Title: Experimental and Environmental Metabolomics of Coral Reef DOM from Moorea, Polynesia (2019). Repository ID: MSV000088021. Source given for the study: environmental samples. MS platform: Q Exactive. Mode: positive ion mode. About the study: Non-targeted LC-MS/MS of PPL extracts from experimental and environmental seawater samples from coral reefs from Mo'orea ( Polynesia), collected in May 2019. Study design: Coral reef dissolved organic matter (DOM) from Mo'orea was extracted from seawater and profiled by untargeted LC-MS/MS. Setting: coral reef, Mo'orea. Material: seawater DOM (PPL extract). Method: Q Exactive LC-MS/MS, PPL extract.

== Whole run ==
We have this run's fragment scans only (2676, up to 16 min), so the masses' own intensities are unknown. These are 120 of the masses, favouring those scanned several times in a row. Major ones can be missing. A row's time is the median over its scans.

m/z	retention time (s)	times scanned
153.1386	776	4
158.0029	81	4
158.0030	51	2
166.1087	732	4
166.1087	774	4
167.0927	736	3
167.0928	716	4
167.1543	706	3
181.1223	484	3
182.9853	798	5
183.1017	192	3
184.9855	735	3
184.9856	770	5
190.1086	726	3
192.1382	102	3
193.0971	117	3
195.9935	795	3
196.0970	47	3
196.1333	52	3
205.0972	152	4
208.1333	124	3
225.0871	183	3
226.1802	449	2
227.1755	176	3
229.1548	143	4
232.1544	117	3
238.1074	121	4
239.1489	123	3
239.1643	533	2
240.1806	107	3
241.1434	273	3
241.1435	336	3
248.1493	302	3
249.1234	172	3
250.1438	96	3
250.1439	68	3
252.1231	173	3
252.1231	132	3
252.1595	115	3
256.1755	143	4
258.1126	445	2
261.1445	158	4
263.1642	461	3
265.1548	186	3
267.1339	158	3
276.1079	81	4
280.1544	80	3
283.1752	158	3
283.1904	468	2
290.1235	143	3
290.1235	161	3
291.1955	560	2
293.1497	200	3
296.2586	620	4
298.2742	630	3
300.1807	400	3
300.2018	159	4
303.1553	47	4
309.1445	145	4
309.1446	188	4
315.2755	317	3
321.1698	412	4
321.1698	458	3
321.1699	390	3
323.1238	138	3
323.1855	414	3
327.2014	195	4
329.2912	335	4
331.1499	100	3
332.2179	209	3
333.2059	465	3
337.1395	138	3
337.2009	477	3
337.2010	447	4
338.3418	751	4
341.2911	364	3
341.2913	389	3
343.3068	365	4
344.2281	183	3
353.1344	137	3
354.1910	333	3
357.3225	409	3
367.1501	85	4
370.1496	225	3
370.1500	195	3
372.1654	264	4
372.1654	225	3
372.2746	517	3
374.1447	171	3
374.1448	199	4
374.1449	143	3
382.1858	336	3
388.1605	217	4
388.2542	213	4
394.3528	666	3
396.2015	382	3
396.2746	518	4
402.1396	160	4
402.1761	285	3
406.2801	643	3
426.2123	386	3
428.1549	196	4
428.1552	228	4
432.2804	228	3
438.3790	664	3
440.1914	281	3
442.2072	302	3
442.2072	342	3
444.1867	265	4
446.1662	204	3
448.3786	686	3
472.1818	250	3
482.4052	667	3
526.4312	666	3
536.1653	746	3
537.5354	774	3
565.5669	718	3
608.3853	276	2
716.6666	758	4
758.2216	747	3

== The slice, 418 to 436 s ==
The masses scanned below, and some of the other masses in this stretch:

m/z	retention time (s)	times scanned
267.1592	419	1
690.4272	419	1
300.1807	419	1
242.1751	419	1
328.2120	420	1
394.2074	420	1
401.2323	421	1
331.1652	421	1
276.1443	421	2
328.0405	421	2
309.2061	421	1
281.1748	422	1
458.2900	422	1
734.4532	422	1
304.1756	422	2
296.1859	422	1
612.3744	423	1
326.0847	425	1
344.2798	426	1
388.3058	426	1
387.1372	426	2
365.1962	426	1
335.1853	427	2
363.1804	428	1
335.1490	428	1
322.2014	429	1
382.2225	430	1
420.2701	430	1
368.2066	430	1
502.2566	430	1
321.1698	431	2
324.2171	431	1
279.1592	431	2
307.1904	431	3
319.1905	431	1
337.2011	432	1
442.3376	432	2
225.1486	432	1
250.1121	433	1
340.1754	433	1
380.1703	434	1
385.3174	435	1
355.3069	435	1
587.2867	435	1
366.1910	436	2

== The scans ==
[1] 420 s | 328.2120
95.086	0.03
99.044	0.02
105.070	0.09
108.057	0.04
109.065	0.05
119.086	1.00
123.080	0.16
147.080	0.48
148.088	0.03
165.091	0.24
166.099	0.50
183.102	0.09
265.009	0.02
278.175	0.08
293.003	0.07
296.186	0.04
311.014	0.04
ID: Tentative composition C17H30NO5+.
Peak assignments: 296.186 C16H26NO4+ (loss of CH4O); 278.175 C16H24NO3+; 183.102 C10H15O3+ (loss of C7H15NO2); 166.099 C10H14O2+•; 165.091 C10H13O2+ (loss of C7H17NO3); 147.080 C10H11O+; 123.080 C8H11O+; 119.086 C9H11+; 109.065 C7H9O+; 105.070 C8H9+

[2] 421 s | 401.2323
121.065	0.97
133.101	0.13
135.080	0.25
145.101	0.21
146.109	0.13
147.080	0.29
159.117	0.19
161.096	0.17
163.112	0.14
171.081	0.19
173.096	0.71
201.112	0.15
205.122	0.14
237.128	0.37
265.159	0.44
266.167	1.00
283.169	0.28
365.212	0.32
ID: The ion is C24H33O5+.
Peak assignments: 365.212 C24H29O3+ (loss of 2 H2O); 283.169 C19H23O2+ (loss of C5H10O3); 266.167 C19H22O+•; 265.159 C19H21O+ (loss of C5H12O4); 237.128 C17H17O+ (loss of C7H16O4); 205.122 C13H17O2+ (loss of C11H16O3); 201.112 C10H17O4+; 173.096 C12H13O+; 171.081 C12H11O+; 163.112 C11H15O+; 161.096 C11H13O+; 159.117 C12H15+; 147.080 C10H11O+; 146.109 C11H14+•; 145.101 C11H13+; 135.080 C9H11O+; 133.101 C10H13+; 121.065 C8H9O+

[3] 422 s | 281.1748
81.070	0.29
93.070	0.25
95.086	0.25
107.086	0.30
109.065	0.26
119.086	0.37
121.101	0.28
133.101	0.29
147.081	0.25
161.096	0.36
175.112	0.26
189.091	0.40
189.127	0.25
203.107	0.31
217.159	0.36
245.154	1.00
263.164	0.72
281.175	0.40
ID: Ion C16H25O4+, likely [M+H]+ of C16H24O4; structure open.
Ranked candidates for C16H24O4 [M+H]+: CC1CCCC=CC2CC(O)CC2C(O)C=CC(=O)O1: 0.13; CC1CCC2C(C)C(=O)OC3CC4(C)CCC1C32OO4: 0.08; CC1CCC2C(C)C(=O)CC3OC4(C)CCC1C32OO4: 0.05; CC1CCC2C(C)C(=O)CC3OC4(C)OC32C1CC4O: 0.04; other: 0.70
Peak assignments: 281.175 C16H25O4+ (precursor); 263.164 C16H23O3+ (loss of H2O); 245.154 C16H21O2+ (loss of 2 H2O); 217.159 C15H21O+ (loss of CH2O2 + H2O); 203.107 C13H15O2+; 189.127 C13H17O+ (loss of C3H8O3); 175.112 C12H15O+ (loss of C4H10O3); 161.096 C11H13O+ (loss of C5H12O3); 147.081 C10H11O+ (loss of C6H14O3); 133.101 C10H13+ (loss of C6H12O4); 121.101 C9H13+ (loss of C7H12O4); 119.086 C9H11+ (loss of C7H14O4); 109.065 C7H9O+ (loss of C9H16O3); 107.086 C8H11+ (loss of C8H14O4); 95.086 C7H11+ (loss of C9H14O4); 93.070 C7H9+ (loss of C9H16O4); 81.070 C6H9+

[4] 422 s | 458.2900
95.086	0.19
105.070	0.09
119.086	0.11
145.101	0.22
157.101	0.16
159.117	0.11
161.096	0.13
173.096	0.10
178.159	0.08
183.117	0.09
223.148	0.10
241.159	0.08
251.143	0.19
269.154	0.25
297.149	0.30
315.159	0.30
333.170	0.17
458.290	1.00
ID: The ion is C27H40NO5+.
Peak assignments: 458.290 C27H40NO5+ (precursor); 333.170 C19H25O5+ (loss of C8H15N); 315.159 C19H23O4+ (loss of C8H17NO); 297.149 C19H21O3+ (loss of C8H19NO2); 269.154 C18H21O2+ (loss of C9H19NO3); 251.143 C18H19O+; 241.159 C17H21O+; 223.148 C17H19+; 183.117 C14H15+; 178.159 C12H20N+; 173.096 C12H13O+; 161.096 C11H13O+; 159.117 C12H15+; 157.101 C12H13+; 145.101 C11H13+; 119.086 C9H11+; 105.070 C8H9+; 95.086 C7H11+

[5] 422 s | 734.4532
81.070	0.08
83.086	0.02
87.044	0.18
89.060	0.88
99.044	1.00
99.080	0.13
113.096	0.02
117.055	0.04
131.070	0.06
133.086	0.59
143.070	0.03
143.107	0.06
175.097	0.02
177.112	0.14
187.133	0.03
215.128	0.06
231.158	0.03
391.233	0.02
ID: Ion C33H68NO16+, likely [M+NH4]+ of C33H64O16; structure open.
Peak assignments: 215.128 C11H19O4+; 177.112 C8H17O4+; 143.107 C8H15O2+; 133.086 C6H13O3+; 131.070 C6H11O3+; 99.080 C6H11O+; 99.044 C5H7O2+; 89.060 C4H9O2+; 87.044 C4H7O2+; 81.070 C6H9+

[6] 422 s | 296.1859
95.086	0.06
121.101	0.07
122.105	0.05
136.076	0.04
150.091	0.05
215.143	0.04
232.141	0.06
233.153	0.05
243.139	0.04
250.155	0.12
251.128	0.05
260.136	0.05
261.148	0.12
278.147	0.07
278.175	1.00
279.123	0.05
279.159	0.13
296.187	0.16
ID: The ion is C16H26NO4+.
Peak assignments: 296.187 C16H26NO4+ (precursor); 279.159 C16H23O4+ (loss of NH3); 278.175 C16H24NO3+ (loss of H2O); 261.148 C16H21O3+ (loss of H2O + NH3); 251.128 C14H19O4+ (loss of C2H7N); 243.139 C16H19O2+ (loss of 2 H2O + NH3); 233.153 C15H21O2+ (loss of CH5NO2); 215.143 C15H19O+; 150.091 C9H12NO+ (loss of C7H14O3); 121.101 C9H13+ (loss of C7H13NO4); 95.086 C7H11+

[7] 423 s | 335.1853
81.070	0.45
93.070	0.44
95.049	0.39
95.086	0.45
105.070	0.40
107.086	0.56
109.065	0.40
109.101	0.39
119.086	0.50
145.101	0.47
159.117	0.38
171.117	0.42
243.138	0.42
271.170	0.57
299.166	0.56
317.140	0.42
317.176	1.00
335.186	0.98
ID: The ion is C19H27O5+.
Peak assignments: 335.186 C19H27O5+ (precursor); 243.138 C16H19O2+ (loss of C3H8O3); 171.117 C13H15+ (loss of C6H12O5); 159.117 C12H15+ (loss of C7H12O5); 145.101 C11H13+ (loss of C8H14O5); 119.086 C9H11+; 109.101 C8H13+; 109.065 C7H9O+; 107.086 C8H11+; 105.070 C8H9+; 95.086 C7H11+; 95.049 C6H7O+; 93.070 C7H9+; 81.070 C6H9+

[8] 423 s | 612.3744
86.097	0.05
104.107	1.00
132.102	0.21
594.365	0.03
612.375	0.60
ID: Candidate ion formulas, none certain: C32H54NO10+, score 0.90. Under C32H54NO10+: fragments: 132.102 C6H14NO2+, 104.107 C5H14NO+, 86.097 C5H12N+. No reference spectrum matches.

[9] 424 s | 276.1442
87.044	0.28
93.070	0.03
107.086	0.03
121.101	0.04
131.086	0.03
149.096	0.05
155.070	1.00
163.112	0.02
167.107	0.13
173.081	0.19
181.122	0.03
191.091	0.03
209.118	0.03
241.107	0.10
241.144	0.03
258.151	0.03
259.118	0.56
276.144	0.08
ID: The ion is C12H22NO6+.
Peak assignments: 276.144 C12H22NO6+ (precursor); 259.118 C12H19O6+ (loss of NH3); 241.107 C12H17O5+ (loss of H2O + NH3); 173.081 C8H13O4+ (loss of C4H9NO2); 167.107 C10H15O2+ (loss of C2H7NO4); 155.070 C8H11O3+ (loss of C4H11NO3); 149.096 C10H13O+; 87.044 C4H7O2+ (loss of C8H15NO4)

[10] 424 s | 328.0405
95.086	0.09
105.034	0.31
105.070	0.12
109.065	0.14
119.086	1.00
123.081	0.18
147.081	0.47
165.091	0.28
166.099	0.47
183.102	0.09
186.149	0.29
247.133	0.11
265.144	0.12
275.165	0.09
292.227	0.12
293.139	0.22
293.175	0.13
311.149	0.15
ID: Fragments with one fitting formula: 123.081 C8H11O+, 119.086 C9H11+, 109.065 C7H9O+, 105.070 C8H9+, 95.086 C7H11+. Candidate ion formulas, none certain: C14H15ClNO4S+, score 0.25. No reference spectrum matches.

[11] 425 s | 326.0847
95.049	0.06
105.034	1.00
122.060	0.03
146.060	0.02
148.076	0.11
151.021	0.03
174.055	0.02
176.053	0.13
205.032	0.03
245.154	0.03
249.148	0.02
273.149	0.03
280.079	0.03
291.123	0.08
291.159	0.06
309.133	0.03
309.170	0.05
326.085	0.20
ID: Candidate ion formulas, none certain: C18H16NO3S+, score 0.82; C12H17NNaO8+, score 0.17. The first would be C18H15NO3S as [M+H]+. Under C18H16NO3S+: peaks explained: 176.053 C10H10NS+, 148.076 C9H10NO+, 105.034 C7H5O+, 95.049 C6H7O+. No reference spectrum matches.

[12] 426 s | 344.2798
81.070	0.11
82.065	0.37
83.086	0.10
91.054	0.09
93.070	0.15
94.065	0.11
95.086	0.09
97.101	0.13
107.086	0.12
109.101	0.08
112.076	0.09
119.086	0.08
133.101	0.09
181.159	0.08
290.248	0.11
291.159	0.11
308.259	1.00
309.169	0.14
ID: The ion is C19H38NO4+.
Peak assignments: 308.259 C19H34NO2+ (loss of 2 H2O); 290.248 C19H32NO+ (loss of 3 H2O); 181.159 C12H21O+ (loss of C7H17NO3); 133.101 C10H13+; 119.086 C9H11+; 112.076 C6H10NO+; 109.101 C8H13+; 107.086 C8H11+; 97.101 C7H13+; 95.086 C7H11+; 94.065 C6H8N+; 93.070 C7H9+; 91.054 C7H7+; 83.086 C6H11+; 82.065 C5H8N+; 81.070 C6H9+

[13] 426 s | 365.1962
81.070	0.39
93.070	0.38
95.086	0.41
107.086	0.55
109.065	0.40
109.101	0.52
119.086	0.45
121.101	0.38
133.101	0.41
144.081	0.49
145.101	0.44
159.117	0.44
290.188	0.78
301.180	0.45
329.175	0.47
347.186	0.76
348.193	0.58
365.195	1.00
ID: The ion is C20H29O6+.
Peak assignments: 365.195 C20H29O6+ (precursor); 348.193 C20H28O5+•; 347.186 C20H27O5+ (loss of H2O); 329.175 C20H25O4+ (loss of 2 H2O); 301.180 C19H25O3+ (loss of CH2O2 + H2O); 290.188 C18H26O3+•; 159.117 C12H15+; 145.101 C11H13+; 133.101 C10H13+; 121.101 C9H13+; 119.086 C9H11+; 109.101 C8H13+; 109.065 C7H9O+; 107.086 C8H11+; 95.086 C7H11+; 93.070 C7H9+; 81.070 C6H9+

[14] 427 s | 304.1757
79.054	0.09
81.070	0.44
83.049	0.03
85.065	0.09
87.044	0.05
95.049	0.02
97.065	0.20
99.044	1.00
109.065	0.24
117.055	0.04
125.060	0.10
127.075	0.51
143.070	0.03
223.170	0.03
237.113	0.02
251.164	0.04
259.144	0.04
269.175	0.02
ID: Tentative composition C14H26NO6+.
Peak assignments: 127.075 C7H11O2+ (loss of C7H15NO4); 125.060 C7H9O2+ (loss of C7H17NO4); 117.055 C5H9O3+ (loss of C9H17NO3); 109.065 C7H9O+ (loss of C7H17NO5); 99.044 C5H7O2+; 97.065 C6H9O+; 87.044 C4H7O2+; 85.065 C5H9O+; 81.070 C6H9+; 79.054 C6H7+

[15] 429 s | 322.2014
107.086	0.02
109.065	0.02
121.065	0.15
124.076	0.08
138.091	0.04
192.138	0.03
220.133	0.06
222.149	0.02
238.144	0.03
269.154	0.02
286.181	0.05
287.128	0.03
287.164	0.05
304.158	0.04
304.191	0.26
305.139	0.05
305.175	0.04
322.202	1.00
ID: The ion is C18H28NO4+.
Peak assignments: 322.202 C18H28NO4+ (precursor); 305.175 C18H25O4+ (loss of NH3); 304.191 C18H26NO3+ (loss of H2O); 287.164 C18H23O3+ (loss of H2O + NH3); 286.181 C18H24NO2+ (loss of 2 H2O); 269.154 C18H21O2+ (loss of 2 H2O + NH3); 238.144 C13H20NO3+ (loss of C5H8O); 222.149 C13H20NO2+ (loss of C5H8O2); 220.133 C13H18NO2+ (loss of C5H10O2); 192.138 C12H18NO+ (loss of C6H10O3); 138.091 C8H12NO+ (loss of C10H16O3); 124.076 C7H10NO+ (loss of C11H18O3); 121.065 C8H9O+; 109.065 C7H9O+; 107.086 C8H11+

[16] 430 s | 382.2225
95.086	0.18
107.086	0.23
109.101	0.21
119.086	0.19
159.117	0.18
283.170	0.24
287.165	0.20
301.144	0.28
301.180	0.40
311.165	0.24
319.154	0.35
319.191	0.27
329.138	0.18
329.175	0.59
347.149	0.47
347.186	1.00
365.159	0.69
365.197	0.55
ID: Ion C20H32NO6+, likely [M+NH4]+ of C20H28O6; structure open.
Peak assignments: 365.197 C20H29O6+ (loss of NH3); 347.186 C20H27O5+ (loss of H2O + NH3); 329.175 C20H25O4+ (loss of 2 H2O + NH3); 319.191 C19H27O4+ (loss of CH5NO2); 319.154 C18H23O5+; 311.165 C20H23O3+; 301.180 C19H25O3+; 301.144 C18H21O4+; 287.165 C18H23O3+; 283.170 C19H23O2+; 159.117 C12H15+; 119.086 C9H11+; 109.101 C8H13+; 107.086 C8H11+; 95.086 C7H11+

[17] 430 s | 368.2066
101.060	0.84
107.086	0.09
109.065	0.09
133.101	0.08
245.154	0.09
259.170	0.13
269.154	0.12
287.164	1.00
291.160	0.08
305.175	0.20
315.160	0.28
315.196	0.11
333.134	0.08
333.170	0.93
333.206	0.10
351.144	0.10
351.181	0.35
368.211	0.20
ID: Ion C19H30NO6+, likely [M+NH4]+ of C19H26O6; structure open.
Peak assignments: 368.211 C19H30NO6+ (precursor); 351.181 C19H27O6+ (loss of NH3); 333.170 C19H25O5+ (loss of H2O + NH3); 315.160 C19H23O4+ (loss of 2 H2O + NH3); 305.175 C18H25O4+ (loss of CH5NO2); 291.160 C17H23O4+ (loss of C2H7NO2); 287.164 C18H23O3+; 269.154 C18H21O2+; 259.170 C17H23O2+ (loss of C2H7NO4); 245.154 C16H21O2+ (loss of C3H9NO4); 133.101 C10H13+; 109.065 C7H9O+; 107.086 C8H11+; 101.060 C5H9O2+

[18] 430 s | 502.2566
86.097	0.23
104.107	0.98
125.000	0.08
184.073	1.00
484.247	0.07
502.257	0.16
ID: Ion C24H41NO8P+, likely [M+H]+ of C24H40NO8P; structure open.
Peak assignments: 502.257 C24H41NO8P+ (precursor); 484.247 C24H39NO7P+ (loss of H2O); 184.073 C5H15NO4P+; 125.000 C2H6O4P+; 104.107 C5H14NO+; 86.097 C5H12N+

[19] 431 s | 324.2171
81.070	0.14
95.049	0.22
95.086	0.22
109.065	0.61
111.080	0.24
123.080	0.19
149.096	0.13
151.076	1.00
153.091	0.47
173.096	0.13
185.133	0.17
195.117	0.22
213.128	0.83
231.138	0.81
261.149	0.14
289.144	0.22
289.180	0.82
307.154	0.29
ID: The ion is C18H30NO4+.
Peak assignments: 289.180 C18H25O3+ (loss of H2O + NH3); 261.149 C16H21O3+; 231.138 C15H19O2+; 213.128 C15H17O+; 195.117 C15H15+; 173.096 C12H13O+; 153.091 C9H13O2+ (loss of C9H17NO2); 151.076 C9H11O2+ (loss of C9H19NO2); 149.096 C10H13O+ (loss of C8H17NO3); 123.080 C8H11O+; 111.080 C7H11O+; 109.065 C7H9O+; 95.086 C7H11+; 95.049 C6H7O+; 81.070 C6H9+

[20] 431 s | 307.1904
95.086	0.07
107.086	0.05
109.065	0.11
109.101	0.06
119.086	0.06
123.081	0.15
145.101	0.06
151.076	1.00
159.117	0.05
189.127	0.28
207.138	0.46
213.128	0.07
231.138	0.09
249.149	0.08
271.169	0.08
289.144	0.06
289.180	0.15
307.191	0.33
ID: The ion is C18H27O4+.
Peak assignments: 307.191 C18H27O4+ (precursor); 289.180 C18H25O3+ (loss of H2O); 271.169 C18H23O2+ (loss of 2 H2O); 249.149 C15H21O3+ (loss of C3H6O); 231.138 C15H19O2+ (loss of C3H8O2); 213.128 C15H17O+; 207.138 C13H19O2+ (loss of C5H8O2); 189.127 C13H17O+ (loss of C5H10O3); 159.117 C12H15+ (loss of C6H12O4); 151.076 C9H11O2+ (loss of C9H16O2); 145.101 C11H13+ (loss of C7H14O4); 123.081 C8H11O+ (loss of C10H16O3); 119.086 C9H11+ (loss of C9H16O4); 109.101 C8H13+ (loss of C10H14O4); 109.065 C7H9O+ (loss of C11H18O3); 107.086 C8H11+; 95.086 C7H11+

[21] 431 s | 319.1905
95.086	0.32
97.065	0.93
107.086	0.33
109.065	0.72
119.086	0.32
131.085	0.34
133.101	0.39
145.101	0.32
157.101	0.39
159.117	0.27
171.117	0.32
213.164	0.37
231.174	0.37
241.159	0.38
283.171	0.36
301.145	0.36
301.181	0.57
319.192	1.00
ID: The ion is C19H27O4+.
Peak assignments: 319.192 C19H27O4+ (precursor); 241.159 C17H21O+ (loss of C2H6O3); 231.174 C16H23O+ (loss of C3H4O3); 213.164 C16H21+ (loss of C3H6O4); 171.117 C13H15+ (loss of C6H12O4); 159.117 C12H15+ (loss of C7H12O4); 157.101 C12H13+ (loss of C7H14O4); 145.101 C11H13+ (loss of C8H14O4); 133.101 C10H13+ (loss of C9H14O4); 131.085 C10H11+ (loss of C9H16O4); 119.086 C9H11+; 109.065 C7H9O+; 107.086 C8H11+; 97.065 C6H9O+; 95.086 C7H11+

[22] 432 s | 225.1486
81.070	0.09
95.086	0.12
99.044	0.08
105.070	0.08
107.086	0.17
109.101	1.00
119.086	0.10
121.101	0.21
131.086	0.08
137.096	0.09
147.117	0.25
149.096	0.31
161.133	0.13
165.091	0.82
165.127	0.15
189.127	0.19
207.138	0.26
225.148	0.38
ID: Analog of 7-methylidene-10-oxo-4-propan-2-ylundec-5-enoic acid (C=C(C=CC(CCC(=O)O)C(C)C)CCC(C)=O); mass difference -28.0313, -C2H4. 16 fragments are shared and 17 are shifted. Ion C13H21O3+, neutral C13H20O3. Treat the relationship as a lead only.
Peak assignments: 225.148 C13H21O3+ (precursor); 207.138 C13H19O2+ (loss of H2O); 189.127 C13H17O+ (loss of 2 H2O); 165.127 C11H17O+ (loss of C2H4O2); 165.091 C10H13O2+ (loss of C3H8O); 161.133 C12H17+ (loss of CH2O2 + H2O); 149.096 C10H13O+ (loss of C3H8O2); 147.117 C11H15+ (loss of C2H6O3); 137.096 C9H13O+ (loss of C4H8O2); 131.086 C10H11+; 121.101 C9H13+ (loss of C4H8O3); 119.086 C9H11+ (loss of C4H10O3); 109.101 C8H13+ (loss of C5H8O3); 107.086 C8H11+ (loss of C5H10O3); 105.070 C8H9+ (loss of C5H12O3); 99.044 C5H7O2+ (loss of C8H14O); 95.086 C7H11+ (loss of C6H10O3); 81.070 C6H9+ (loss of C7H12O3)

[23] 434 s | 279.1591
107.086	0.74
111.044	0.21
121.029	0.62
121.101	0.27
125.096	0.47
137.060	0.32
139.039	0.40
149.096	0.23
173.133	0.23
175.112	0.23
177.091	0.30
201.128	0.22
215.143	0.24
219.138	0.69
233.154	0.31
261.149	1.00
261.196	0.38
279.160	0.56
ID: The ion is C16H23O4+.
Peak assignments: 279.160 C16H23O4+ (precursor); 261.149 C16H21O3+ (loss of H2O); 233.154 C15H21O2+ (loss of CH2O2); 219.138 C14H19O2+ (loss of C2H4O2); 215.143 C15H19O+ (loss of CH2O2 + H2O); 201.128 C14H17O+ (loss of C2H6O3); 177.091 C11H13O2+ (loss of C5H10O2); 175.112 C12H15O+ (loss of C4H8O3); 173.133 C13H17+ (loss of C3H6O4); 149.096 C10H13O+ (loss of C6H10O3); 139.039 C7H7O3+ (loss of C9H16O); 137.060 C8H9O2+ (loss of C8H14O2); 125.096 C8H13O+ (loss of C8H10O3); 121.101 C9H13+ (loss of C7H10O4); 121.029 C7H5O2+ (loss of C9H18O2); 111.044 C6H7O2+ (loss of C10H16O2); 107.086 C8H11+ (loss of C8H12O4)

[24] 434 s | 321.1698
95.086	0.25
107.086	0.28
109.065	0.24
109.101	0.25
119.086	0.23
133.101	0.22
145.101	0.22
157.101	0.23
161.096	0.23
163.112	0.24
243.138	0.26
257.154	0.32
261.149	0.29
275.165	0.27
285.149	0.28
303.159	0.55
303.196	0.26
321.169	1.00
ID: Ion C18H25O5+, likely [M+H]+ of C18H24O5; structure open.
Peak assignments: 321.169 C18H25O5+ (precursor); 303.159 C18H23O4+ (loss of H2O); 285.149 C18H21O3+ (loss of 2 H2O); 275.165 C17H23O3+ (loss of CH2O2); 261.149 C16H21O3+ (loss of C2H4O2); 257.154 C17H21O2+ (loss of CH2O2 + H2O); 243.138 C16H19O2+ (loss of C2H6O3); 163.112 C11H15O+ (loss of C7H10O4); 161.096 C11H13O+ (loss of C7H12O4); 157.101 C12H13+ (loss of C6H12O5); 145.101 C11H13+ (loss of C7H12O5); 133.101 C10H13+ (loss of C8H12O5); 119.086 C9H11+; 109.101 C8H13+; 109.065 C7H9O+; 107.086 C8H11+; 95.086 C7H11+

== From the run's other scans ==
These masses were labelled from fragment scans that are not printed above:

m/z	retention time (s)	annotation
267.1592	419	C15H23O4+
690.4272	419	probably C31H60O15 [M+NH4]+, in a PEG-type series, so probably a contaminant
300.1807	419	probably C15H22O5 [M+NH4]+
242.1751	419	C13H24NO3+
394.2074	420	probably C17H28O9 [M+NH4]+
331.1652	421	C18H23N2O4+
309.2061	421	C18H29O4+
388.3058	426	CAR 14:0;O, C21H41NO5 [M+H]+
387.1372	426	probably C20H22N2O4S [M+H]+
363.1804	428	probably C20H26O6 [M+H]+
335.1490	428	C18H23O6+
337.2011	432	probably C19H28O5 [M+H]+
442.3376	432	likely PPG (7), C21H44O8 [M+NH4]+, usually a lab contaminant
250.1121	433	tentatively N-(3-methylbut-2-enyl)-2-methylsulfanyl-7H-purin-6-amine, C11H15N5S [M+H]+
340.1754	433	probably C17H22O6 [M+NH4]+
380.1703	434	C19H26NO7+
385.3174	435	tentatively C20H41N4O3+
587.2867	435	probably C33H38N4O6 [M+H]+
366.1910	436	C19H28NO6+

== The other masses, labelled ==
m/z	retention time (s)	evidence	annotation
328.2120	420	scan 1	tentatively C17H30NO5+
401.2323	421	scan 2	C24H33O5+
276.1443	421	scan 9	C12H22NO6+
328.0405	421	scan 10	no label
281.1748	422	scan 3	probably C16H24O4 [M+H]+
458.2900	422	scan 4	C27H40NO5+
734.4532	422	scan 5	probably C33H64O16 [M+NH4]+, in a PEG-type series, so probably a contaminant
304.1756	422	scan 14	tentatively C14H26NO6+
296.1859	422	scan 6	C16H26NO4+
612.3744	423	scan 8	no label
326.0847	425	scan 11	no label
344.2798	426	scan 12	C19H38NO4+
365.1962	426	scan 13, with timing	probably [M+H]+ of the molecule that gives 382.2225 (C20H28O6)
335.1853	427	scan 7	C19H27O5+
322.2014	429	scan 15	C18H28NO4+
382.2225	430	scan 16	probably C20H28O6 [M+NH4]+
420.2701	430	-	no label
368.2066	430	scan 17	probably C19H26O6 [M+NH4]+
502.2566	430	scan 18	probably C24H40NO8P [M+H]+
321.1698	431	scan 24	probably C18H24O5 [M+H]+
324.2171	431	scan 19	C18H30NO4+
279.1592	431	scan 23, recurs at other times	C16H23O4+ (perhaps background, or a peak's tail)
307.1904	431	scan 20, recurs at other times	C18H27O4+ (perhaps background, or a peak's tail)
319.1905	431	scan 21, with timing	probably [M+H-H2O]+ of the molecule that gives 337.2011 (C19H28O5)
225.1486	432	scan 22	C13H21O3+
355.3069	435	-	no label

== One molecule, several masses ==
- At 430 s, 2 masses probably come from one molecule, C20H28O6: 382.2225 [M+NH4]+ and 365.1962 [M+H]+.
- At 432 s, 2 masses probably come from one molecule, C19H28O5: 337.2011 [M+H]+ and 319.1905 [M+H-H2O]+.